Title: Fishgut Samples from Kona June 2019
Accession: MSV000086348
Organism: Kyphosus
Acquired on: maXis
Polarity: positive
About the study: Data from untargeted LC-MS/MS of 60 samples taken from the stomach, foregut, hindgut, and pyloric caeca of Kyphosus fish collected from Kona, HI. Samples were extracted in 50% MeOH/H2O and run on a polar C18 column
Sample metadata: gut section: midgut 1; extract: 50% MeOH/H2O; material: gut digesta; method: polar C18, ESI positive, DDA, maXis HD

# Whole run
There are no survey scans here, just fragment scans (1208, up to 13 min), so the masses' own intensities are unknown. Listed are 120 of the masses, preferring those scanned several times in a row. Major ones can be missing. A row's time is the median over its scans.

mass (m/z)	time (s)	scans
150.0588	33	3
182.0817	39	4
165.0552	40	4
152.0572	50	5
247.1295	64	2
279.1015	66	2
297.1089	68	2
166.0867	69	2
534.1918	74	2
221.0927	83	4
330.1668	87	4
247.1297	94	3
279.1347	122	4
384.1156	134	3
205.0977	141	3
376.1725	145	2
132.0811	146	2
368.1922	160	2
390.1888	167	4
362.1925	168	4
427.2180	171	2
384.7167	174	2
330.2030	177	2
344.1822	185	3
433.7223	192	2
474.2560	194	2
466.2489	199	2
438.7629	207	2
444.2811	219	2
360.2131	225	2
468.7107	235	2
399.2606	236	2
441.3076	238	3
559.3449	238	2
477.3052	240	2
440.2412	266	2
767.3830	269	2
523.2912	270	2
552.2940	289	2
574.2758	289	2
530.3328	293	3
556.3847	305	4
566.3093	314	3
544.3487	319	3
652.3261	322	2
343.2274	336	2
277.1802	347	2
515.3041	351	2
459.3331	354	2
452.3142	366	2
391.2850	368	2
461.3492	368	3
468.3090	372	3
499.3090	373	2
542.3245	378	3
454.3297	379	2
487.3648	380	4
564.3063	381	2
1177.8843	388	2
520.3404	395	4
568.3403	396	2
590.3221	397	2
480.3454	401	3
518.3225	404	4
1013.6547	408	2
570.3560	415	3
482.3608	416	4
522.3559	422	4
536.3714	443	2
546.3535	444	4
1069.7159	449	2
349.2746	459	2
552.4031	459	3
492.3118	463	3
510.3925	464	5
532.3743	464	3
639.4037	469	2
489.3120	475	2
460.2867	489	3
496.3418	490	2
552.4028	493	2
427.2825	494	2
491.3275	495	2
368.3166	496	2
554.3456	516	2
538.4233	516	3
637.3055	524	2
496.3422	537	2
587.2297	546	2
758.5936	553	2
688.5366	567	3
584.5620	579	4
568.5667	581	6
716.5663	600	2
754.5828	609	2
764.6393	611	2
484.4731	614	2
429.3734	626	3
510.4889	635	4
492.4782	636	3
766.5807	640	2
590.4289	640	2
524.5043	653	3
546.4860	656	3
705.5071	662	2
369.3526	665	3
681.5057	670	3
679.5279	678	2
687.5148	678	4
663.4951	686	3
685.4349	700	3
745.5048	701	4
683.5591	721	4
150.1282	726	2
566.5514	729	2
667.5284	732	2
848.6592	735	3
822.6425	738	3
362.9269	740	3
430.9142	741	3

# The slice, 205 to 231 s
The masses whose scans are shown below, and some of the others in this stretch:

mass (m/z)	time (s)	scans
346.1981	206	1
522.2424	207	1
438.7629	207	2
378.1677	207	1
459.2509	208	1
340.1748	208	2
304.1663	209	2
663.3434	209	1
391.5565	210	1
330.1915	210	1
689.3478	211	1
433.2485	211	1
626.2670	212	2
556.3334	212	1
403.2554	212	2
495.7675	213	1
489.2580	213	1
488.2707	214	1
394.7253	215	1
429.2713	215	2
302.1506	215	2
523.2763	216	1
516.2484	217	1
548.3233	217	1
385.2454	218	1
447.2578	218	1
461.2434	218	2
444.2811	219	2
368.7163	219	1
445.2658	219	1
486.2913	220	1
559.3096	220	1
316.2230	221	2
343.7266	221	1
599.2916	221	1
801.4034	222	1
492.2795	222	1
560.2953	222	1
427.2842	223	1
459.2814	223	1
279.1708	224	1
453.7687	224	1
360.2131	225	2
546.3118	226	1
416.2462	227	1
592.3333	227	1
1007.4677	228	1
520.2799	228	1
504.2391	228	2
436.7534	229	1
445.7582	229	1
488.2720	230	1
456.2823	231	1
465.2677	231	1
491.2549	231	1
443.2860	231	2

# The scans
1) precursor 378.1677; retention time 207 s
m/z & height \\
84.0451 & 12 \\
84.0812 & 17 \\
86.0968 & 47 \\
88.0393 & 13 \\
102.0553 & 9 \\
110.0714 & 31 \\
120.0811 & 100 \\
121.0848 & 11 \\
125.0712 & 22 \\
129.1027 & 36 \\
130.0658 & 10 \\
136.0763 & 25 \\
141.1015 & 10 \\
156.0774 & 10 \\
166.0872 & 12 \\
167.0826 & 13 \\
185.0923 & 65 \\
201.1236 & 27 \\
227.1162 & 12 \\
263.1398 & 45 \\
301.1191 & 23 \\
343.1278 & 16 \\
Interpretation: By mass alone: 166.0872 C9H12NO2+, 136.0763 C8H10NO+, 130.0658 C9H8N+, 129.1027 C6H13N2O+, 125.0712 C6H9N2O+, 120.0811 C8H10N+, 110.0714 C5H8N3+, 102.0553 C4H8NO2+, 88.0393 C3H6NO2+, 86.0968 C5H12N+, 84.0812 C5H10N+, 84.0451 C4H6NO+. No formula scored well. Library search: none.

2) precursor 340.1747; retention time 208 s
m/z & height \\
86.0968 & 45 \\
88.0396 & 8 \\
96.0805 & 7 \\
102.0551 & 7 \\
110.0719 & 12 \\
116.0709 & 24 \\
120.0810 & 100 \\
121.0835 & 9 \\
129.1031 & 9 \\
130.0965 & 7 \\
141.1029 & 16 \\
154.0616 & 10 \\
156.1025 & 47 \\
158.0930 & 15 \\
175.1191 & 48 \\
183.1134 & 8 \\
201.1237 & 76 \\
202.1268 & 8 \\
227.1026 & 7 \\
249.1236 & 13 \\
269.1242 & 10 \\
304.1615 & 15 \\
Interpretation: Best ion formula, uncertain: C15H27NNaO6+. This ion alone may not settle the call. Confidence 0.50.
Annotated peaks: 86.0968 C5H12N+ | 88.0396 C3H6NO2+ | 96.0805 C6H10N+ | 102.0551 C4H8NO2+ | 116.0709 C5H10NO2+ | 120.0810 C8H10N+ | 156.1025 C8H14NO2+ loss of C7H13NaO4

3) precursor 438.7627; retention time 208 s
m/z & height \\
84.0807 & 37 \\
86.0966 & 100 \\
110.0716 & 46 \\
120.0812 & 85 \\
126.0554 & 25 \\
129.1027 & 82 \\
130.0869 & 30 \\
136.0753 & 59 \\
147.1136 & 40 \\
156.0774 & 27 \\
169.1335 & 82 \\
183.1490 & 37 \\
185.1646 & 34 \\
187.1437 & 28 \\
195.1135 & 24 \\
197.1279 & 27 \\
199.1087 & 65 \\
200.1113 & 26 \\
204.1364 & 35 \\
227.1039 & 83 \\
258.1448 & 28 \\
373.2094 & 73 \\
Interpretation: By mass alone: 156.0774 C6H10N3O2+, 147.1136 C6H15N2O2+, 130.0869 C6H12NO2+, 129.1027 C6H13N2O+, 126.0554 C6H8NO2+, 120.0812 C8H10N+, 110.0716 C5H8N3+, 86.0966 C5H12N+, 84.0807 C5H10N+. No formula scored well. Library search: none.

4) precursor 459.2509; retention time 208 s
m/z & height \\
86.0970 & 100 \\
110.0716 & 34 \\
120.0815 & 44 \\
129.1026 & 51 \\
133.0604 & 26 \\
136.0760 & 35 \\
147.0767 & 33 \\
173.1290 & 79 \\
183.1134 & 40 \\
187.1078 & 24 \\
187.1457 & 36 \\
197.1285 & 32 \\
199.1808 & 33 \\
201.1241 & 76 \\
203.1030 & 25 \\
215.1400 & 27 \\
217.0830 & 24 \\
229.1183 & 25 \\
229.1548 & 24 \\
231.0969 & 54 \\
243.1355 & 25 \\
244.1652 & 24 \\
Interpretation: By mass alone: 173.1290 C8H17N2O2+, 147.0767 C5H11N2O3+, 136.0760 C8H10NO+, 129.1026 C6H13N2O+, 120.0815 C8H10N+, 110.0716 C5H8N3+, 86.0970 C5H12N+. No formula scored well. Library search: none.

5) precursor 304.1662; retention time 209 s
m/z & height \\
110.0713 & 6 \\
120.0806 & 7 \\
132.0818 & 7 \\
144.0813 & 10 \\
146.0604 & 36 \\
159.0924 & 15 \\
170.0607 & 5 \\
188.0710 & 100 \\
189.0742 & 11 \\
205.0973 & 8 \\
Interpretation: [M+H]+ of C16H21N3O3; a weak lead is Val-trp, CC(C)C(N)C(=O)NC(Cc1c[nH]c2ccccc12)C(=O)O or something close to it. Confidence 0.63. Class: Carboxylic acids and derivatives.
Annotated peaks: 110.0713 C5H8N3+ loss of C11H14O3 | 120.0806 C8H10N+ loss of C8H12N2O3 | 132.0818 C9H10N+ loss of C7H12N2O3 | 144.0813 C10H10N+ loss of C6H12N2O3 | 146.0604 C9H8NO+ loss of C7H14N2O2 | 159.0924 C10H11N2+ loss of C6H11NO3 | 170.0607 C11H8NO+ loss of C5H14N2O2 | 188.0710 C11H10NO2+ loss of C5H12N2O | 205.0973 C11H13N2O2+ loss of C5H9NO

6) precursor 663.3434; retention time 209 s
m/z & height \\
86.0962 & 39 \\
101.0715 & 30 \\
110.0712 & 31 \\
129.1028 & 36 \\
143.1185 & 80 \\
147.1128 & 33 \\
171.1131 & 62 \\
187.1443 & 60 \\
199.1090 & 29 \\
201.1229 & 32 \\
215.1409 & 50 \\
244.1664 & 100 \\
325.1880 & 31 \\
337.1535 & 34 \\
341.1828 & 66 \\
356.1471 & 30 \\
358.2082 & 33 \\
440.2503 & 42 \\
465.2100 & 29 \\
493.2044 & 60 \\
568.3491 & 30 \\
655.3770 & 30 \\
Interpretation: By mass alone: 171.1131 C8H15N2O2+, 147.1128 C6H15N2O2+, 143.1185 C7H15N2O+, 129.1028 C6H13N2O+, 110.0712 C5H8N3+, 101.0715 C4H9N2O+, 86.0962 C5H12N+. No formula scored well. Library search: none.

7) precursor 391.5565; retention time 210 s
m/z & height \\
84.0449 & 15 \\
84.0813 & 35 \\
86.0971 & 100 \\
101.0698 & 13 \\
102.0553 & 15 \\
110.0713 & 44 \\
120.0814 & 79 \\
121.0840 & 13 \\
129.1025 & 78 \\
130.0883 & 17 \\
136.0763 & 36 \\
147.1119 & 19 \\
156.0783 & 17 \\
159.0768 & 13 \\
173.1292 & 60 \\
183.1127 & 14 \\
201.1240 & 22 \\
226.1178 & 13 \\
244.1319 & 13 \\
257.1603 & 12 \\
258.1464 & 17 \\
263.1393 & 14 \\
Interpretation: By mass alone: 173.1292 C8H17N2O2+, 159.0768 C6H11N2O3+, 136.0763 C8H10NO+, 129.1025 C6H13N2O+, 120.0814 C8H10N+, 110.0713 C5H8N3+, 102.0553 C4H8NO2+, 86.0971 C5H12N+, 84.0813 C5H10N+, 84.0449 C4H6NO+. No formula scored well. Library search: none.

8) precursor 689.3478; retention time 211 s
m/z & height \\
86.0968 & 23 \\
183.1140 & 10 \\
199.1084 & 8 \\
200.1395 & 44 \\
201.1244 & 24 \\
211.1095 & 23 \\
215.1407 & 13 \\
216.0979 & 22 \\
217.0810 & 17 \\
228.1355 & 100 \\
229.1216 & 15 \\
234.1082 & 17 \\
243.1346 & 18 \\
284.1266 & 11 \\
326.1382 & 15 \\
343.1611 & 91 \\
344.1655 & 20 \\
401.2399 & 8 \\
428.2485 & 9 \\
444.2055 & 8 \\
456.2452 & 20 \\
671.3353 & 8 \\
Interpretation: C28H49N8O12+; most likely C28H48N8O12 as [M+H]+. No structure assigned. Confidence 0.87.
Annotated peaks: 86.0968 C5H12N+ | 183.1140 C9H15N2O2+ | 199.1084 C9H15N2O3+ | 200.1395 C9H18N3O2+ | 201.1244 C9H17N2O3+ | 216.0979 C8H14N3O4+ | 217.0810 C6H11N5O4+• | 228.1355 C10H18N3O3+ | 229.1216 C13H15N3O+• | 234.1082 C8H16N3O5+ | 243.1346 C11H19N2O4+ | 284.1266 C13H14N7O+ | 444.2055 C13H30N7O10+ | 671.3353 C28H47N8O11+ loss of H2O

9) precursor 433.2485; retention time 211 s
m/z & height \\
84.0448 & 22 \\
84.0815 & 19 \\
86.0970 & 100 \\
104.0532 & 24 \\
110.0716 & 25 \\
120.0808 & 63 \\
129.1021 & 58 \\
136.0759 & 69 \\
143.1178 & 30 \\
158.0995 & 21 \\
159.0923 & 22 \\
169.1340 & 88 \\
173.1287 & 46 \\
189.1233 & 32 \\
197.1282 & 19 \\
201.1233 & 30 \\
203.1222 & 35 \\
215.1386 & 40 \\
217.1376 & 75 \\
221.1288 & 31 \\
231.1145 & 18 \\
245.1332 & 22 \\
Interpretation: By mass alone: 173.1287 C8H17N2O2+, 169.1340 C9H17N2O+, 159.0923 C10H11N2+, 136.0759 C8H10NO+, 120.0808 C8H10N+, 110.0716 C5H8N3+, 86.0970 C5H12N+, 84.0815 C5H10N+, 84.0448 C4H6NO+. Candidate ion formulas, none certain: C19H37N4O5S+, score 0.21. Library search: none.

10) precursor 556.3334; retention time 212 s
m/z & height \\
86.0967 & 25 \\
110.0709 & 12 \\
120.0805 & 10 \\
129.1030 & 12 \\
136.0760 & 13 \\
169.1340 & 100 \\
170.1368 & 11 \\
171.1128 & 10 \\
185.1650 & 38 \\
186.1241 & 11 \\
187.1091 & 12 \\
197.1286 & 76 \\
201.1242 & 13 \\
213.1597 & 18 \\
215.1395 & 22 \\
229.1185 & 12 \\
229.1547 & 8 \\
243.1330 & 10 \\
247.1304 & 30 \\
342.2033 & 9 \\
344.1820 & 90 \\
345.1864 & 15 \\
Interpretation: By mass alone: 169.1340 C9H17N2O+, 136.0760 C8H10NO+, 129.1030 C6H13N2O+, 120.0805 C8H10N+, 110.0709 C5H8N3+, 86.0967 C5H12N+. No formula scored well. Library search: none.

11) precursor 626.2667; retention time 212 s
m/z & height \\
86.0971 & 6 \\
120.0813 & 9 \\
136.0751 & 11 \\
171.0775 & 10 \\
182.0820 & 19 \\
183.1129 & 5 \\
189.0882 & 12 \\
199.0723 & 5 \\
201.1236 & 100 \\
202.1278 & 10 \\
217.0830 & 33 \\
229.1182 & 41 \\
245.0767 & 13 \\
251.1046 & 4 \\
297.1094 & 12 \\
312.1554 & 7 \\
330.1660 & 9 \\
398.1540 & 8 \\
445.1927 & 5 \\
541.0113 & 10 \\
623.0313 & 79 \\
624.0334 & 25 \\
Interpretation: [M+H]+ of C27H39N5O12; a weak lead is CC(C)CC(NC(=O)C(N)CC(=O)O)C(=O)NC(C(=O)NC(CC(=O)O)C(=O)NC(Cc1ccc(O)cc1)C(=O)O)C(C)O or something close to it. Confidence 0.56. Class: Polypeptides.
Annotated peaks: 86.0971 C5H12N+ | 120.0813 C8H10N+ | 136.0751 C8H10NO+ | 171.0775 C7H11N2O3+ | 182.0820 C9H12NO3+ | 183.1129 C9H15N2O2+ | 189.0882 C7H13N2O4+ | 199.0723 C8H11N2O4+ | 201.1236 C9H17N2O3+ | 217.0830 C8H13N2O5+ | 229.1182 C10H17N2O4+ | 245.0767 C9H13N2O6+ | 297.1094 C13H17N2O6+ | 312.1554 C14H22N3O5+ | 330.1660 C14H24N3O6+ | 445.1927 C18H29N4O9+ loss of C9H11NO3

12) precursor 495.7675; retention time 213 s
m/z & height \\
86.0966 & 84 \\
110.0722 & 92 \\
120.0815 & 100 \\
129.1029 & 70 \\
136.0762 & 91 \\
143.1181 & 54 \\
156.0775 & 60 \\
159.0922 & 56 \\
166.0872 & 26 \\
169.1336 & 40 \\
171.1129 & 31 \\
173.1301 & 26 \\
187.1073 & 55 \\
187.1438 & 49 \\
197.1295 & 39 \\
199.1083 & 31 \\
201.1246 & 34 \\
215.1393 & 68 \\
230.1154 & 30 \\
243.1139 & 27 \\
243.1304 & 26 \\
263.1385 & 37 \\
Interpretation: By mass alone: 166.0872 C9H12NO2+, 159.0922 C10H11N2+, 143.1181 C7H15N2O+, 136.0762 C8H10NO+, 129.1029 C6H13N2O+, 120.0815 C8H10N+, 86.0966 C5H12N+. No formula scored well. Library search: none.

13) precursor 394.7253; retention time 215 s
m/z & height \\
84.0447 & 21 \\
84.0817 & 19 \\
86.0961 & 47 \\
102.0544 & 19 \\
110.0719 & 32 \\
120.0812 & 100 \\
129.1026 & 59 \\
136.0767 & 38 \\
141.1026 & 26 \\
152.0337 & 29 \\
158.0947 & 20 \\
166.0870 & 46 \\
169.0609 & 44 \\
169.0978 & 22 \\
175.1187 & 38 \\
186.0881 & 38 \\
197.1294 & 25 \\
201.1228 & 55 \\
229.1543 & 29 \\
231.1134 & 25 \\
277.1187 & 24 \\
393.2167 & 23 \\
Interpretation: By mass alone: 169.0978 C8H13N2O2+, 169.0609 C7H9N2O3+, 166.0870 C9H12NO2+, 141.1026 C7H13N2O+, 129.1026 C6H13N2O+, 120.0812 C8H10N+, 86.0961 C5H12N+, 84.0447 C4H6NO+. No formula scored well. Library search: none.

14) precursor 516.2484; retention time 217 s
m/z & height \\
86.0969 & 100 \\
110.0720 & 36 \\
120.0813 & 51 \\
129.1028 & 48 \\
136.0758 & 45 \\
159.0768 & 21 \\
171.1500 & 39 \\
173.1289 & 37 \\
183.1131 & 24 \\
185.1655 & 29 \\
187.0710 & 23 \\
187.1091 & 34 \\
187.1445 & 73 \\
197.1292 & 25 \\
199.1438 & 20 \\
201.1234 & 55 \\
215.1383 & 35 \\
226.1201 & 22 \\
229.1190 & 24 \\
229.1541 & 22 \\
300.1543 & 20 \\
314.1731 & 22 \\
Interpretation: By mass alone: 173.1289 C8H17N2O2+, 171.1500 C9H19N2O+, 159.0768 C6H11N2O3+, 136.0758 C8H10NO+, 129.1028 C6H13N2O+, 120.0813 C8H10N+, 86.0969 C5H12N+. No formula scored well. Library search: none.

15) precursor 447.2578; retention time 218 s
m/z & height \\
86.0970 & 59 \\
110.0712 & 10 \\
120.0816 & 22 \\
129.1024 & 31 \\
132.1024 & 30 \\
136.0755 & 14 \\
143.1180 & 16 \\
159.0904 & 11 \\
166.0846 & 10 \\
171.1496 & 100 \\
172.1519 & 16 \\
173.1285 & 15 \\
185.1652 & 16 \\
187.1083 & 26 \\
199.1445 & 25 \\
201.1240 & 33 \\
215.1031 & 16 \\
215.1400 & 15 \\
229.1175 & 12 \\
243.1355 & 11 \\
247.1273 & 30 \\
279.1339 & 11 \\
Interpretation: By mass alone: 171.1496 C9H19N2O+, 143.1180 C7H15N2O+, 132.1024 C6H14NO2+, 129.1024 C6H13N2O+, 120.0816 C8H10N+, 110.0712 C5H8N3+, 86.0970 C5H12N+. No formula scored well. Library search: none.

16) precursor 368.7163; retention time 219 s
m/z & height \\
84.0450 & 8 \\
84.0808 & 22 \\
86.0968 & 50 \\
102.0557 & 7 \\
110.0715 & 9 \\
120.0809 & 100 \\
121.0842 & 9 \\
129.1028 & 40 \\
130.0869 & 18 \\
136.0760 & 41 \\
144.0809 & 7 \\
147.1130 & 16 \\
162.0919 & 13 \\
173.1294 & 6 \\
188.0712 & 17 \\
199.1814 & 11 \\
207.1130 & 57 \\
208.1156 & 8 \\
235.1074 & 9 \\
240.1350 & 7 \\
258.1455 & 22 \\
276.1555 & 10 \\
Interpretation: By mass alone: 147.1130 C6H15N2O2+, 144.0809 C10H10N+, 136.0760 C8H10NO+, 130.0869 C6H12NO2+, 129.1028 C6H13N2O+, 120.0809 C8H10N+, 110.0715 C5H8N3+, 102.0557 C4H8NO2+, 86.0968 C5H12N+, 84.0808 C5H10N+, 84.0450 C4H6NO+. No formula scored well. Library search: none.

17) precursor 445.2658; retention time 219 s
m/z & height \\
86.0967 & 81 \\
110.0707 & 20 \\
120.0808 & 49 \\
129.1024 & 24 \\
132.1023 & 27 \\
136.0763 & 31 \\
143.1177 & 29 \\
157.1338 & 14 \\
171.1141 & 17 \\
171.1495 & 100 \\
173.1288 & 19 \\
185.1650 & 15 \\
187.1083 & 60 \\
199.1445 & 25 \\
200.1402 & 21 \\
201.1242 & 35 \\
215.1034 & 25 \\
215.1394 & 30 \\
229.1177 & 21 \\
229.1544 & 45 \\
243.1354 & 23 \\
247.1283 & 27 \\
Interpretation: By mass alone: 173.1288 C8H17N2O2+, 171.1495 C9H19N2O+, 157.1338 C8H17N2O+, 136.0763 C8H10NO+, 132.1023 C6H14NO2+, 129.1024 C6H13N2O+, 120.0808 C8H10N+, 86.0967 C5H12N+. Candidate ion formulas, none certain: C20H37N4O7+, score 0.12. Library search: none.

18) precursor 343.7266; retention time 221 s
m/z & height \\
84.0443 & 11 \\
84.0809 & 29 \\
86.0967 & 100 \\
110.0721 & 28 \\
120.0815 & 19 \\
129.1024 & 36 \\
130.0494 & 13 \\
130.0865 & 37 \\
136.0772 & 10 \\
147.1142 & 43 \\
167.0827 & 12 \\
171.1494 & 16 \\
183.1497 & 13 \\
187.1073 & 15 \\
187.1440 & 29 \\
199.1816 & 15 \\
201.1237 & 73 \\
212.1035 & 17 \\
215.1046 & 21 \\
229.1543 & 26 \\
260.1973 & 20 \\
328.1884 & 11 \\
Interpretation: By mass alone: 130.0865 C6H12NO2+, 129.1024 C6H13N2O+, 120.0815 C8H10N+, 86.0967 C5H12N+, 84.0809 C5H10N+, 84.0443 C4H6NO+. No formula scored well. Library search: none.

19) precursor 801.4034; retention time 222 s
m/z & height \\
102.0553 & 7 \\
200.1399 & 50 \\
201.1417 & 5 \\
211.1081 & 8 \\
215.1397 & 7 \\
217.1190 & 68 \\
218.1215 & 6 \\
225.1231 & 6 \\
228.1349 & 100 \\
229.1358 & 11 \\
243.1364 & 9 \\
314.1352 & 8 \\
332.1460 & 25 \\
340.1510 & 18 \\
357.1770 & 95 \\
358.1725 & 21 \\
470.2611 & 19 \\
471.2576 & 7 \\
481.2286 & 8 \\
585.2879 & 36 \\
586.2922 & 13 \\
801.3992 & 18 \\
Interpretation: By mass alone: 102.0553 C4H8NO2+. No formula scored well. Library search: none.

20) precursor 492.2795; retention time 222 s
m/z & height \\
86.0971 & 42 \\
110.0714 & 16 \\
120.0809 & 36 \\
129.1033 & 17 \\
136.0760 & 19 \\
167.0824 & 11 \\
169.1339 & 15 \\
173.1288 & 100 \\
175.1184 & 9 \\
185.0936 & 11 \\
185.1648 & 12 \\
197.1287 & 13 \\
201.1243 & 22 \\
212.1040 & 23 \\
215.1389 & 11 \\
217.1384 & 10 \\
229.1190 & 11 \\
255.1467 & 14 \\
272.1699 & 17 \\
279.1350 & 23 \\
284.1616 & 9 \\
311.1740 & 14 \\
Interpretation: Best ion formula, uncertain: C22H39N5NaO6+. This spectrum alone may not be enough to confirm it. Confidence 0.54.
Annotated peaks: 86.0971 C5H12N+ | 110.0714 C5H8N3+ | 120.0809 C8H10N+ | 129.1033 C6H13N2O+ | 136.0760 C8H10NO+ | 167.0824 C8H11N2O2+ | 169.1339 C9H17N2O+ | 173.1288 C8H17N2O2+ | 175.1184 C6H15N4O2+ | 185.0936 C11H14NaO+ | 185.1648 C10H21N2O+ | 197.1287 C10H17N2O2+ | 201.1243 C9H17N2O3+ | 212.1040 C9H14N3O3+ | 215.1389 C10H19N2O3+ | 229.1190 C10H17N2O4+ | 272.1699 C9H23N5NaO3+ | 279.1350 C14H19N2O4+ | 311.1740 C17H24N2NaO2+ loss of C5H15N3O4

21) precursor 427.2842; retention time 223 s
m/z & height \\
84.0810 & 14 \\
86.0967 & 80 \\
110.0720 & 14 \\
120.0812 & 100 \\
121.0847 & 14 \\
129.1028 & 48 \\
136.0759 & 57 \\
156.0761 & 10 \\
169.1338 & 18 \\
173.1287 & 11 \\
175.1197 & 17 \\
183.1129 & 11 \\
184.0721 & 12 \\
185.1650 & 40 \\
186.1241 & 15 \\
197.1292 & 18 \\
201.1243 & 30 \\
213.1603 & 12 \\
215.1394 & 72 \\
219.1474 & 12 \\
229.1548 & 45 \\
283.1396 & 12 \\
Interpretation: By mass alone: 173.1287 C8H17N2O2+, 169.1338 C9H17N2O+, 136.0759 C8H10NO+, 129.1028 C6H13N2O+, 120.0812 C8H10N+, 86.0967 C5H12N+, 84.0810 C5H10N+. No formula scored well. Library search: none.

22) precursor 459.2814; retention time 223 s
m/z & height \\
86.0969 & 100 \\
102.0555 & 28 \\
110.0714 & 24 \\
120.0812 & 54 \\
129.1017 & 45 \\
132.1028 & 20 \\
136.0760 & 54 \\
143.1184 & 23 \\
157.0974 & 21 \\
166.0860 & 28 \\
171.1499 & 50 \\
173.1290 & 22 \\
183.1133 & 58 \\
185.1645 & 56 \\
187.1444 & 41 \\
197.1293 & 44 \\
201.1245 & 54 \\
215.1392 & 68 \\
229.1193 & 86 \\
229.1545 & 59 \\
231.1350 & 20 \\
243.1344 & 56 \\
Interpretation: C21H39N4O7+; most likely C21H38N4O7 as [M+H]+. No structure assigned. Confidence 0.84.
Annotated peaks: 86.0969 C5H12N+ | 102.0555 C4H8NO2+ | 110.0714 C5H8N3+ | 120.0812 C8H10N+ | 129.1017 C6H13N2O+ | 132.1028 C6H14NO2+ | 136.0760 C8H10NO+ | 143.1184 C7H15N2O+ | 157.0974 C7H13N2O2+ | 166.0860 C9H12NO2+ | 171.1499 C9H19N2O+ | 173.1290 C8H17N2O2+ | 183.1133 C9H15N2O2+ | 185.1645 C10H21N2O+ | 187.1444 C9H19N2O2+ | 197.1293 C10H17N2O2+ | 201.1245 C9H17N2O3+ | 215.1392 C10H19N2O3+ | 229.1193 C10H17N2O4+ | 229.1545 C11H21N2O3+ | 231.1350 C10H19N2O4+ | 243.1344 C11H19N2O4+

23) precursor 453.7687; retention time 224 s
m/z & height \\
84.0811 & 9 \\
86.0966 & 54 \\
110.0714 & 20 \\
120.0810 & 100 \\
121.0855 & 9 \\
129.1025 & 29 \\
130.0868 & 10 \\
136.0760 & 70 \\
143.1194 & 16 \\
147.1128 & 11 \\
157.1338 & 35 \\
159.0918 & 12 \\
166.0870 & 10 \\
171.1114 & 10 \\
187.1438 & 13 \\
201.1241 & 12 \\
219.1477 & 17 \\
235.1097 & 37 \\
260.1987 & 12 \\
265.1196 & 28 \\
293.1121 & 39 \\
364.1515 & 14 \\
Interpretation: By mass alone: 166.0870 C9H12NO2+, 159.0918 C10H11N2+, 157.1338 C8H17N2O+, 147.1128 C6H15N2O2+, 136.0760 C8H10NO+, 130.0868 C6H12NO2+, 129.1025 C6H13N2O+, 120.0810 C8H10N+, 110.0714 C5H8N3+, 86.0966 C5H12N+, 84.0811 C5H10N+. No formula scored well. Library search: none.

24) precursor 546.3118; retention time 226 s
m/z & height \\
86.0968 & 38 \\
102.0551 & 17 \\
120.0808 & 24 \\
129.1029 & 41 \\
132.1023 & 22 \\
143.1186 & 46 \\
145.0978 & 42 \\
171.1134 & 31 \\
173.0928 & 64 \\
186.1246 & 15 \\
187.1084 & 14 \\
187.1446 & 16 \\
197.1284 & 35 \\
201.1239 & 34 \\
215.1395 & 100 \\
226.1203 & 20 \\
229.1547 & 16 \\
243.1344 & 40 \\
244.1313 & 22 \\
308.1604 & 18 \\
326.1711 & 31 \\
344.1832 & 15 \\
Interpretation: By mass alone: 173.0928 C7H13N2O3+, 171.1134 C8H15N2O2+, 145.0978 C6H13N2O2+, 143.1186 C7H15N2O+, 132.1023 C6H14NO2+, 129.1029 C6H13N2O+, 120.0808 C8H10N+, 102.0551 C4H8NO2+, 86.0968 C5H12N+. No formula scored well. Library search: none.

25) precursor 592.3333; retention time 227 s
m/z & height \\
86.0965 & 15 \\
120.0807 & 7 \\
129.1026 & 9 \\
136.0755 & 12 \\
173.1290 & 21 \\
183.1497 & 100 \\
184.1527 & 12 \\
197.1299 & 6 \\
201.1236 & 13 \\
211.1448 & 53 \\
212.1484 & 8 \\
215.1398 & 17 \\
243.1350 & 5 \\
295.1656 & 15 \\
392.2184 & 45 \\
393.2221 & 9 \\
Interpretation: [M+H]+ of C29H45N5O8; a weak lead is CC(C)CC(N)C(=O)NC(Cc1ccc(O)cc1)C(=O)N1CCCC1C(=O)NC(CC(C)C)C(=O)NC(CO)C(=O)O or something close to it. Confidence 0.52. Class: Polypeptides.
Annotated peaks: 86.0965 C5H12N+ | 120.0807 C8H10N+ | 129.1026 C6H13N2O+ | 136.0755 C8H10NO+ | 173.1290 C8H17N2O2+ | 183.1497 C10H19N2O+ | 201.1236 C9H17N2O3+ | 211.1448 C11H19N2O2+ | 215.1398 C10H19N2O3+ | 243.1350 C11H19N2O4+ | 295.1656 C15H23N2O4+ | 392.2184 C20H30N3O5+

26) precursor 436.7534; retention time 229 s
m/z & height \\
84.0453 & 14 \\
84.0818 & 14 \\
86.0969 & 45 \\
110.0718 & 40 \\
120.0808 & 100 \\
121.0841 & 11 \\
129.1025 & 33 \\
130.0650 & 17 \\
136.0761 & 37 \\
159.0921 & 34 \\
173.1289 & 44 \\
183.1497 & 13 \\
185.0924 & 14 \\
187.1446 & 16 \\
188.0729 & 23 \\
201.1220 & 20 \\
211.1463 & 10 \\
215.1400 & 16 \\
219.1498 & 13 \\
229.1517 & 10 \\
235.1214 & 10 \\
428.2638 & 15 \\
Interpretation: By mass alone: 173.1289 C8H17N2O2+, 159.0921 C10H11N2+, 136.0761 C8H10NO+, 130.0650 C9H8N+, 129.1025 C6H13N2O+, 120.0808 C8H10N+, 86.0969 C5H12N+, 84.0453 C4H6NO+. No formula scored well. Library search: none.

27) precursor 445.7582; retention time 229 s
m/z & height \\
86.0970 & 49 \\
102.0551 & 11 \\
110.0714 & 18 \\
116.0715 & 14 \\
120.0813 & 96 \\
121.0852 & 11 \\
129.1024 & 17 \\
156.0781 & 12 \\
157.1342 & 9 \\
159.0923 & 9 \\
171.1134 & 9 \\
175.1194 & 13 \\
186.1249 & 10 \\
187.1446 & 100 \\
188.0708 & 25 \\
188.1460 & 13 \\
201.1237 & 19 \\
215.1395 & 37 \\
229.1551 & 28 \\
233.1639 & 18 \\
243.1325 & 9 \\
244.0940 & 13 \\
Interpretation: By mass alone: 171.1134 C8H15N2O2+, 159.0923 C10H11N2+, 157.1342 C8H17N2O+, 129.1024 C6H13N2O+, 120.0813 C8H10N+, 116.0715 C5H10NO2+, 110.0714 C5H8N3+, 102.0551 C4H8NO2+, 86.0970 C5H12N+. No formula scored well. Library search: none.

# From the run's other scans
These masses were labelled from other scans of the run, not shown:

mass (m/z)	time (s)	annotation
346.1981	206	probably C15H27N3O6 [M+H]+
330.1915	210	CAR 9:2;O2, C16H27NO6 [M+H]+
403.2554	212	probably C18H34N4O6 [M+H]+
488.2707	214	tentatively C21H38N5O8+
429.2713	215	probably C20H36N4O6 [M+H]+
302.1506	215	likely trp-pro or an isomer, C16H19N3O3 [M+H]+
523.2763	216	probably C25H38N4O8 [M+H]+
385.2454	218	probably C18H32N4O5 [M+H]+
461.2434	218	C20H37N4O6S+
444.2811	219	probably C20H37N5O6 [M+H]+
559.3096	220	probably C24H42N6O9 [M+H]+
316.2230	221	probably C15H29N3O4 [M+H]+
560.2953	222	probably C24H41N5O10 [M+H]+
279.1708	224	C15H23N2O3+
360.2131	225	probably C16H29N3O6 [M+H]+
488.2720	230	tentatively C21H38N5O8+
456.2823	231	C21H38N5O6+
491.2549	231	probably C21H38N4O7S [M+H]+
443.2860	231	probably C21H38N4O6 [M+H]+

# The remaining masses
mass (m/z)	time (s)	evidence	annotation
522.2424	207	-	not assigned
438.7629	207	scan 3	not assigned
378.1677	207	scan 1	not assigned
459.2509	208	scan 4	not assigned
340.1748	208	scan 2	tentatively C15H27NNaO6+
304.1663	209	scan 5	tentatively Val-trp or an isomer, C16H21N3O3 [M+H]+
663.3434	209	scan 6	not assigned
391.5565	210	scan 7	not assigned
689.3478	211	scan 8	probably C28H48N8O12 [M+H]+
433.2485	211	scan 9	not assigned
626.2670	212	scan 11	tentatively CC(C)CC(NC(=O)C(N)CC(=O)O)C(=O)NC(C(=O)NC(CC(=O)O)C(=O)NC(Cc1ccc(O)cc1)C(=O)O)C(C)O or an isomer, C27H39N5O12 [M+H]+
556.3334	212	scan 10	not assigned
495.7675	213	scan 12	not assigned
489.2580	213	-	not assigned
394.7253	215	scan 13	not assigned
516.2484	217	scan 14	not assigned
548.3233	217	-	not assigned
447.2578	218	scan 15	not assigned
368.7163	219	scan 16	not assigned
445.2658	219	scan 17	not assigned
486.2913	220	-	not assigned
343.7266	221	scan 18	not assigned
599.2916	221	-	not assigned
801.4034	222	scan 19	not assigned
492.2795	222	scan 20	tentatively C22H39N5NaO6+
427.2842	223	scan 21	not assigned
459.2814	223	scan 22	probably C21H38N4O7 [M+H]+
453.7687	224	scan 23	not assigned
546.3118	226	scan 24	not assigned
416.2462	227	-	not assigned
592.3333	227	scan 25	tentatively CC(C)CC(N)C(=O)NC(Cc1ccc(O)cc1)C(=O)N1CCCC1C(=O)NC(CC(C)C)C(=O)NC(CO)C(=O)O or an isomer, C29H45N5O8 [M+H]+
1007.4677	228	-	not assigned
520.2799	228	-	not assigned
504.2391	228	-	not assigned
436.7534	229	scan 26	not assigned
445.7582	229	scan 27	not assigned
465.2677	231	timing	probably [M+Na]+ of the molecule that gives 443.2860 (C21H38N4O6)

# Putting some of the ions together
- At 231 s, 2 masses probably come from one molecule, C21H38N4O6: 443.2860 [M+H]+ and 465.2677 [M+Na]+.